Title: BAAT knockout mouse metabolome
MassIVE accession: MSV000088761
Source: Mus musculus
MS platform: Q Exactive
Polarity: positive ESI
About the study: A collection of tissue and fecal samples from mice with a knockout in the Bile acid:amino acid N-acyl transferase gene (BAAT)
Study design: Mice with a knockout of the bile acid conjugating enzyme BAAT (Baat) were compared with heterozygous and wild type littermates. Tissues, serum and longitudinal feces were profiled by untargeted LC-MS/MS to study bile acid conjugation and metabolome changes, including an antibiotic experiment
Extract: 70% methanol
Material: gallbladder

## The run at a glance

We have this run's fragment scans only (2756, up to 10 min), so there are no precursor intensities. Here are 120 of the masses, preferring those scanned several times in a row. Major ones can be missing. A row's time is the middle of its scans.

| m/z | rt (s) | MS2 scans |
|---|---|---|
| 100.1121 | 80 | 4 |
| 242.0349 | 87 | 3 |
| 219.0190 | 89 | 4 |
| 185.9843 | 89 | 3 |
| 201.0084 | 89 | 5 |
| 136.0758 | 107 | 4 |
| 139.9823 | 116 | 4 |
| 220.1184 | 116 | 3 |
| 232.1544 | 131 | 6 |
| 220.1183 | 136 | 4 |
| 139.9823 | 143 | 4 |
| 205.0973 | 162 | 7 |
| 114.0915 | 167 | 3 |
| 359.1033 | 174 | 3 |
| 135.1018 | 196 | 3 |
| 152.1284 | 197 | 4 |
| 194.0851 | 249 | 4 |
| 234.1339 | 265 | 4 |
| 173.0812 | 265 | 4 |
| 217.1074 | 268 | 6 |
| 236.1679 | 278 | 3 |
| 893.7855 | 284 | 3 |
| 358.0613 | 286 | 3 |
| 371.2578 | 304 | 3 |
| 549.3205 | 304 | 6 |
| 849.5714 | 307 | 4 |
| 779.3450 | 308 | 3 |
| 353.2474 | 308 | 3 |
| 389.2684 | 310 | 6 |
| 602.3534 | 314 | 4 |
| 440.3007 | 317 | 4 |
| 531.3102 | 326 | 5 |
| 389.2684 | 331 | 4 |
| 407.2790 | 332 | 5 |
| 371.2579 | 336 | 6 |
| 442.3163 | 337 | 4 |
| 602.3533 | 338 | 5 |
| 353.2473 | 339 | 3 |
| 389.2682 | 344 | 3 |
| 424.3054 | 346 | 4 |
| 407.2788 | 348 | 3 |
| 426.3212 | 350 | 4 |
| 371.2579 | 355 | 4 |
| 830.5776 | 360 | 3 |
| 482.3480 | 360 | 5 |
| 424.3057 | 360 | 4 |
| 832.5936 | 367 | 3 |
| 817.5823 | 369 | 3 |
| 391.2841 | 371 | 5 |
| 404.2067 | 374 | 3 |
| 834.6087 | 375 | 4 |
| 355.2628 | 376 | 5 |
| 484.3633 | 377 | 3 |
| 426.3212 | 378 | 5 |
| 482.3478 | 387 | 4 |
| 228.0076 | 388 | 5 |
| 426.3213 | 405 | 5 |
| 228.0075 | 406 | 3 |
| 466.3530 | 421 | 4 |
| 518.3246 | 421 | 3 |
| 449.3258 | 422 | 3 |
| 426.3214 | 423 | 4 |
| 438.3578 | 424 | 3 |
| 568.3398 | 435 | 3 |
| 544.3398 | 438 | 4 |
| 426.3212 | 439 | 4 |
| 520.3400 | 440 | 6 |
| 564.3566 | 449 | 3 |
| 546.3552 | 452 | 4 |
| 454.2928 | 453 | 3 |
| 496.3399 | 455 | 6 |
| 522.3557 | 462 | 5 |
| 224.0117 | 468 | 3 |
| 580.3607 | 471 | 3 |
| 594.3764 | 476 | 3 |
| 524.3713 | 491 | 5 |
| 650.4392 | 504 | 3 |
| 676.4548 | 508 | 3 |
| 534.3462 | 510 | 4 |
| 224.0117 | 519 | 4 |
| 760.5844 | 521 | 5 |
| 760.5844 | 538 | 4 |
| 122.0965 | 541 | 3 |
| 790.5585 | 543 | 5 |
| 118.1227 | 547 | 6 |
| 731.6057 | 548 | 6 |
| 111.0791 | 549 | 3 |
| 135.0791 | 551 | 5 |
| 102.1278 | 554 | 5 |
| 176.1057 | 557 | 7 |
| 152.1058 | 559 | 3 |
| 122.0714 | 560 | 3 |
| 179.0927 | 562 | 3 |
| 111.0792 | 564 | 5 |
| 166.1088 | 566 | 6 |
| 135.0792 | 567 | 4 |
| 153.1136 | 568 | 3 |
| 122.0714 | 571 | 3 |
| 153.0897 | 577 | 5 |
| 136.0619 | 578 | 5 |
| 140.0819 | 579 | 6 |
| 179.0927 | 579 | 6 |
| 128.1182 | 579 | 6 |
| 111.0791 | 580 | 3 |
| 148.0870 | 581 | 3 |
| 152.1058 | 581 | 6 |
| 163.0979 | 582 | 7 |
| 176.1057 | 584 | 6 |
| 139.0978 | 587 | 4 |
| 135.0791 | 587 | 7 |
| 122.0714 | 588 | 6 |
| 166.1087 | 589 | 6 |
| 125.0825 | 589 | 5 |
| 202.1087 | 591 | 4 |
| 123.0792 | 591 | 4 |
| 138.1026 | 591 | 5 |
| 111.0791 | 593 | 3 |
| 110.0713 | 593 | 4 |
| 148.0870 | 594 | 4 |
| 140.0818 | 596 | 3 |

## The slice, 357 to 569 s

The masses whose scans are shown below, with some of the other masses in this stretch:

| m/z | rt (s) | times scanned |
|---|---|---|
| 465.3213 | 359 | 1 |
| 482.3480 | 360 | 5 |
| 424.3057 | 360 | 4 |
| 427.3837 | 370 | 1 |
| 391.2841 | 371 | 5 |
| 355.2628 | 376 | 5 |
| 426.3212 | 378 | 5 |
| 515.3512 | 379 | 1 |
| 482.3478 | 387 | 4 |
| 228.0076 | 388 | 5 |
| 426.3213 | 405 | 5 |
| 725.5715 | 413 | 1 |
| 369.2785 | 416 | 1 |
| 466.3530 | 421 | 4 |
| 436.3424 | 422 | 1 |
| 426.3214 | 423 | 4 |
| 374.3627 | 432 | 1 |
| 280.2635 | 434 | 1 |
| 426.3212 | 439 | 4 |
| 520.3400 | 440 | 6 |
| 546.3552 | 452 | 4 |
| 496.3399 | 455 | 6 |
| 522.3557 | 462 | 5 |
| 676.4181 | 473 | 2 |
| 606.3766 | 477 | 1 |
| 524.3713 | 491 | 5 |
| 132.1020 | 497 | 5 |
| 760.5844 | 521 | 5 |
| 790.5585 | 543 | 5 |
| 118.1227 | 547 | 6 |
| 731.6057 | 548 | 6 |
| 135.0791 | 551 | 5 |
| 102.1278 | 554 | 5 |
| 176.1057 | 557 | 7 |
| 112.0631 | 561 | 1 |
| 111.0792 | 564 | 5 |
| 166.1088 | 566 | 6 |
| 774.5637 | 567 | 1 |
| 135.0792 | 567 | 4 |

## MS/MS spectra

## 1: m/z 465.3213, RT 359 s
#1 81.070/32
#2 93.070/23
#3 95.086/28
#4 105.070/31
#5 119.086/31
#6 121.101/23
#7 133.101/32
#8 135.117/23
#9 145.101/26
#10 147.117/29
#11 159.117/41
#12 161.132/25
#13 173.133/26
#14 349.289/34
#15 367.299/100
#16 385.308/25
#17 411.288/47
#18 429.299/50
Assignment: Likely formula C27H44O6 ([M+H]+, ion C27H45O6+). Estimated probability 0.75. Likely class: Steroids and steroid derivatives.
Fragment ions: 367.299 C26H39O+ | 349.289 C26H37+ | 173.133 C13H17+ | 161.132 C12H17+ | 159.117 C12H15+ | 147.117 C11H15+ | 145.101 C11H13+ | 135.117 C10H15+ | 133.101 C10H13+ | 121.101 C9H13+ | 119.086 C9H11+ | 105.070 C8H9+ | 95.086 C7H11+ | 93.070 C7H9+ | 81.070 C6H9+

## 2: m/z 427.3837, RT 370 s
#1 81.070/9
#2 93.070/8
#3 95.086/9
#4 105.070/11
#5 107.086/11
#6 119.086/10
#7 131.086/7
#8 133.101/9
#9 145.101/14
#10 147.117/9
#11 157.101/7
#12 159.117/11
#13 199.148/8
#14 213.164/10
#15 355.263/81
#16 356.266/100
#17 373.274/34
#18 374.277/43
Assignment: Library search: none. No confident formula. By mass alone: 159.117 C12H15+, 157.101 C12H13+, 147.117 C11H15+, 145.101 C11H13+, 133.101 C10H13+, 131.086 C10H11+, 119.086 C9H11+, 107.086 C8H11+, 105.070 C8H9+, 95.086 C7H11+, 93.070 C7H9+, 81.070 C6H9+.

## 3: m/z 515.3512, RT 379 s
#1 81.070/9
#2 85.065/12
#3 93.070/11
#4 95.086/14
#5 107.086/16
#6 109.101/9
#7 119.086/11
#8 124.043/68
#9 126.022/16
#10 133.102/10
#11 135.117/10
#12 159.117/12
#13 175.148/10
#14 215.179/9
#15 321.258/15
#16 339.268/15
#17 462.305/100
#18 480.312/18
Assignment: Likely formula C27H47NO5S ([M+NH4]+, ion C27H51N2O5S+). Estimated probability 0.95. Likely class: Steroids and steroid derivatives.
Ranked candidates for C27H47NO5S [M+NH4]+: 0.47 CC(CCC(=O)NCCS(C)(=O)=O)C1CCC2C3C(O)CC4CC(O)CCC4(C)C3CCC12C | 0.06 CC(CCC(=O)NCCS(C)(=O)=O)C1CCC2C3CCC4CC(O)CCC4(C)C3CC(O)C12C | 0.47 other
Fragment ions: 339.268 C24H35O+ | 215.179 C16H23+ | 175.148 C13H19+ | 159.117 C12H15+ | 135.117 C10H15+ | 133.102 C10H13+ | 126.022 C2H8NO3S+ | 124.043 C3H10NO2S+ | 119.086 C9H11+ | 109.101 C8H13+ | 107.086 C8H11+ | 95.086 C7H11+ | 93.070 C7H9+ | 85.065 C5H9O+ | 81.070 C6H9+

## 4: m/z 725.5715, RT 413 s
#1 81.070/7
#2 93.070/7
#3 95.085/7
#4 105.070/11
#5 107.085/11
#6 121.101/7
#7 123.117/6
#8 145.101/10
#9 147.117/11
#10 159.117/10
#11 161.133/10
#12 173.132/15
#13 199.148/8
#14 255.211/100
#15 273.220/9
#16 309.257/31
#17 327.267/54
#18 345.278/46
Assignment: Best ion formula, uncertain: C46H77O6+. Estimated probability 0.88. Likely class: Steroids and steroid derivatives.
Fragment ions: 345.278 C23H37O2+ | 327.267 C23H35O+ | 309.257 C23H33+ | 255.211 C19H27+ | 199.148 C15H19+ | 173.132 C13H17+ | 161.133 C12H17+ | 159.117 C12H15+ | 147.117 C11H15+ | 145.101 C11H13+ | 123.117 C9H15+ | 121.101 C9H13+ | 107.085 C8H11+ | 105.070 C8H9+ | 95.085 C7H11+ | 93.070 C7H9+ | 81.070 C6H9+

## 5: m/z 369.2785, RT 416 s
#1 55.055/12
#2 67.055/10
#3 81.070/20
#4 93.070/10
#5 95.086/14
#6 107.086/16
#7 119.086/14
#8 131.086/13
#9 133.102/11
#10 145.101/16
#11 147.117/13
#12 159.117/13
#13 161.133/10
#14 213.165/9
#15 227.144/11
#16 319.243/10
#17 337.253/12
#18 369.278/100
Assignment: Likely formula C25H40O4 ([M+H-2H2O]+, ion C25H37O2+). Estimated probability 0.82. Likely class: Steroids and steroid derivatives.
Fragment ions: 369.278 C25H37O2+ precursor | 337.253 C24H33O+ | 319.243 C24H31+ | 227.144 C16H19O+ | 213.165 C16H21+ | 161.133 C12H17+ | 159.117 C12H15+ | 147.117 C11H15+ | 145.101 C11H13+ | 133.102 C10H13+ | 131.086 C10H11+ | 119.086 C9H11+ | 107.086 C8H11+ | 95.086 C7H11+ | 93.070 C7H9+ | 81.070 C6H9+ | 67.055 C5H7+ | 55.055 C4H7+

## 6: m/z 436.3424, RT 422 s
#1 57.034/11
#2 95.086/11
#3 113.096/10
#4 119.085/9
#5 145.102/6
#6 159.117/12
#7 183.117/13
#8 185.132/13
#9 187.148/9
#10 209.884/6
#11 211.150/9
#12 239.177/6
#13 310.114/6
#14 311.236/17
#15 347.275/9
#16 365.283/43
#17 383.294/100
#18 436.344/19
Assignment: Likely formula C26H42O4 ([M+NH4]+, ion C26H46NO4+). Estimated probability 0.72. Likely class: Steroids and steroid derivatives.
Ranked candidates for C26H42O4 [M+NH4]+: 0.15 CCC(=O)CCC(C)C1CCC2C3C(O)CC4CC(=O)CCC4(C)C3CC(O)C12C (in silico) | 0.04 CC12CCC3C(C(CCCCCCC(=O)O)CC4CC(=O)CCC43C)C1CCC2O | 0.81 other
Fragment ions: 436.344 C26H46NO4+ precursor | 383.294 C26H39O2+ | 365.283 C26H37O+ | 187.148 C14H19+ | 185.132 C14H17+ | 183.117 C14H15+ | 159.117 C12H15+ | 145.102 C11H13+ | 119.085 C9H11+ | 113.096 C7H13O+ | 95.086 C7H11+ | 57.034 C3H5O+

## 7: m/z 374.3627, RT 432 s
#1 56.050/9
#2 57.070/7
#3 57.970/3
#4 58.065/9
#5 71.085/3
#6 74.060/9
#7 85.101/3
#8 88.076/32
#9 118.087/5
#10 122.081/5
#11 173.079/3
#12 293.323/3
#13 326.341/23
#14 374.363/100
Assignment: [M+H]+ of C22H47NO3; a weak lead is N,N-bis(2-hydroxyethyl)octadecan-1-amine oxide, CCCCCCCCCCCCCCCCCC[N+]([O-])(CCO)CCO or something close to it. Estimated probability 0.58. Likely class: Organonitrogen compounds.
Fragment ions: 374.363 C22H48NO3+ precursor | 326.341 C21H44NO+ | 122.081 C4H12NO3+ | 118.087 C5H12NO2+ | 88.076 C4H10NO+ | 85.101 C6H13+ | 74.060 C3H8NO+ | 71.085 C5H11+ | 58.065 C3H8N+ | 57.070 C4H9+ | 56.050 C3H6N+

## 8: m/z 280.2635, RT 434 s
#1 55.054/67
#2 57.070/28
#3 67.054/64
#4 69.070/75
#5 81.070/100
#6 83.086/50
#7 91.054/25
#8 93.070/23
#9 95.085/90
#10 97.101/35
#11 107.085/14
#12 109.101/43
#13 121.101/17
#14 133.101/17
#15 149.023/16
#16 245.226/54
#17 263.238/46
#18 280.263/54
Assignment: A weak lead: FA 18:2 amide, C18H33NO, [M+H]+. Estimated probability 0.65.
Fragment ions: 280.263 C18H34NO+ precursor | 263.238 C18H31O+ | 245.226 C18H29+ | 133.101 C10H13+ | 121.101 C9H13+ | 109.101 C8H13+ | 107.085 C8H11+ | 97.101 C7H13+ | 95.085 C7H11+ | 93.070 C7H9+ | 91.054 C7H7+ | 83.086 C6H11+ | 81.070 C6H9+ | 69.070 C5H9+ | 67.054 C5H7+ | 57.070 C4H9+ | 55.054 C4H7+

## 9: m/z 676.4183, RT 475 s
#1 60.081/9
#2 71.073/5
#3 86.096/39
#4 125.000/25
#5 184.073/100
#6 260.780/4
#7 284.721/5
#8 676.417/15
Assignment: A weak lead: PC 26:3;O2, C34H62NO10P, [M+H]+. Estimated probability 0.66.
Fragment ions: 676.417 C34H63NO10P+ precursor | 184.073 C5H15NO4P+ | 125.000 C2H6O4P+ | 86.096 C5H12N+ | 60.081 C3H10N+

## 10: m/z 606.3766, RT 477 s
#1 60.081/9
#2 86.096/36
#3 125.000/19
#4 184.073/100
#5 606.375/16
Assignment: A weak lead: PC 22:2;O, C30H56NO9P, [M+H]+. Estimated probability 0.56.
Fragment ions: 606.375 C30H57NO9P+ precursor | 184.073 C5H15NO4P+ | 125.000 C2H6O4P+ | 86.096 C5H12N+ | 60.081 C3H10N+

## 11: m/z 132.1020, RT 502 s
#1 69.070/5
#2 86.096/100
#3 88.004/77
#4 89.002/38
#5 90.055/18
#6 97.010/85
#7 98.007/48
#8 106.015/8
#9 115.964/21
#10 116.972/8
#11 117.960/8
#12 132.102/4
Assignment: [M+H]+ of C6H13NO2; a weak lead is Leucine, CC(C)CC(N)C(=O)O or something close to it. Some main peaks are unassigned, so the spectrum may be mixed.

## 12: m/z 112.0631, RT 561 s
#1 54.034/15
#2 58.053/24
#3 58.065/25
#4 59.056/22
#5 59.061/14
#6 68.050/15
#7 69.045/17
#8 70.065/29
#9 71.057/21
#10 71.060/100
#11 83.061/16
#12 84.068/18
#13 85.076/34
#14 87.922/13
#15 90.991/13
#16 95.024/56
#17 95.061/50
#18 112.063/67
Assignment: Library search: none. No confident formula. Precursor loses CO to 84.068. By mass alone: 95.061 C5H7N2+, 83.061 C4H7N2+, 71.060 C3H7N2+, 70.065 C4H8N+, 69.045 C3H5N2+, 68.050 C4H6N+, 59.061 C2H7N2+, 58.065 C3H8N+, 54.034 C3H4N+.

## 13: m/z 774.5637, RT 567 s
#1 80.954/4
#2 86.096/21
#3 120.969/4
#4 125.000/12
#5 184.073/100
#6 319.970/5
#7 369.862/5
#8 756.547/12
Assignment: Likely formula C42H80NO9P ([M+H]+, ion C42H81NO9P+). Estimated probability 0.84. Likely class: Glycerophospholipids.
Fragment ions: 184.073 C5H15NO4P+ | 125.000 C2H6O4P+ | 120.969 C2H2O4P+ | 86.096 C5H12N+

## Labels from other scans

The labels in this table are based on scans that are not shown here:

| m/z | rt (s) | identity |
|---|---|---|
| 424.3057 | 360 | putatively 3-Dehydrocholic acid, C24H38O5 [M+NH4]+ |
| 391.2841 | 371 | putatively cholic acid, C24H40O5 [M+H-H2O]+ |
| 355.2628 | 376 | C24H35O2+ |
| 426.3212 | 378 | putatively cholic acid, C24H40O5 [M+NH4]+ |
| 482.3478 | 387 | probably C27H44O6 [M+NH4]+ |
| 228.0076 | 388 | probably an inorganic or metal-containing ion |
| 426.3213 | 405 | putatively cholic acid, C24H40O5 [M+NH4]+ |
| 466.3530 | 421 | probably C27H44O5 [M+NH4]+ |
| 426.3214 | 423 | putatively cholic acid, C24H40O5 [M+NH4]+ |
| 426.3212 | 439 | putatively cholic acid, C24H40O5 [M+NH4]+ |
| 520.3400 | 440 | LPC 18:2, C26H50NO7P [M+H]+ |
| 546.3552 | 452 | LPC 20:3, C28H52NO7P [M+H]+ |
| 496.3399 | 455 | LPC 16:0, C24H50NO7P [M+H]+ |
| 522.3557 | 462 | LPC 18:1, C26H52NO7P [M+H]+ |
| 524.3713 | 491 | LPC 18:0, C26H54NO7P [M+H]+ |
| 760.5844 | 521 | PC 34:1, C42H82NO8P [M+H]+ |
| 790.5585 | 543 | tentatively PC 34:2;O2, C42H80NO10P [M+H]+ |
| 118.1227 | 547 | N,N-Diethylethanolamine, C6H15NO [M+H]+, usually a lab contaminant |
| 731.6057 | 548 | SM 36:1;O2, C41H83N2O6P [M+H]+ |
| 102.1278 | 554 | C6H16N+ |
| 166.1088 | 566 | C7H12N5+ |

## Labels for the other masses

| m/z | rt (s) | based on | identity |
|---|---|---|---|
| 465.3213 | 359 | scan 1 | probably C27H44O6 [M+H]+ |
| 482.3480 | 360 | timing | probably [M+NH4]+ of the molecule that gives 465.3213 (C27H44O6) |
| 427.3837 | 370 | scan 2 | unknown |
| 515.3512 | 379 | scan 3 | probably C27H47NO5S [M+NH4]+ |
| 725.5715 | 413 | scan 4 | tentatively C46H77O6+ |
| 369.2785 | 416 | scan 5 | probably C25H40O4 [M+H-2H2O]+ |
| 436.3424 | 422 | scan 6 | probably C26H42O4 [M+NH4]+ |
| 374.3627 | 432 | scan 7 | tentatively N,N-bis(2-hydroxyethyl)octadecan-1-amine oxide or an isomer, C22H47NO3 [M+H]+, usually a lab contaminant |
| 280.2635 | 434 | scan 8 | tentatively FA 18:2 amide, C18H33NO [M+H]+ |
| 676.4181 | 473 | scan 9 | tentatively PC 26:3;O2, C34H62NO10P [M+H]+ |
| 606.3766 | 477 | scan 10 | tentatively PC 22:2;O, C30H56NO9P [M+H]+ |
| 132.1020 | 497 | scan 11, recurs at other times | tentatively Leucine or an isomer, C6H13NO2 [M+H]+ (the spectrum may be mixed) (perhaps background, or a peak's tail) |
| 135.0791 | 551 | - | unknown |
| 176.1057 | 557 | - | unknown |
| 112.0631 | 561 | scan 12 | unknown |
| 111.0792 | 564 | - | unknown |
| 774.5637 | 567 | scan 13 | probably C42H80NO9P [M+H]+ |
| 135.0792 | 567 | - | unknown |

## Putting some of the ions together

- At 359 s, 2 masses probably come from one molecule, C27H44O6: 465.3213 [M+H]+ and 482.3480 [M+NH4]+.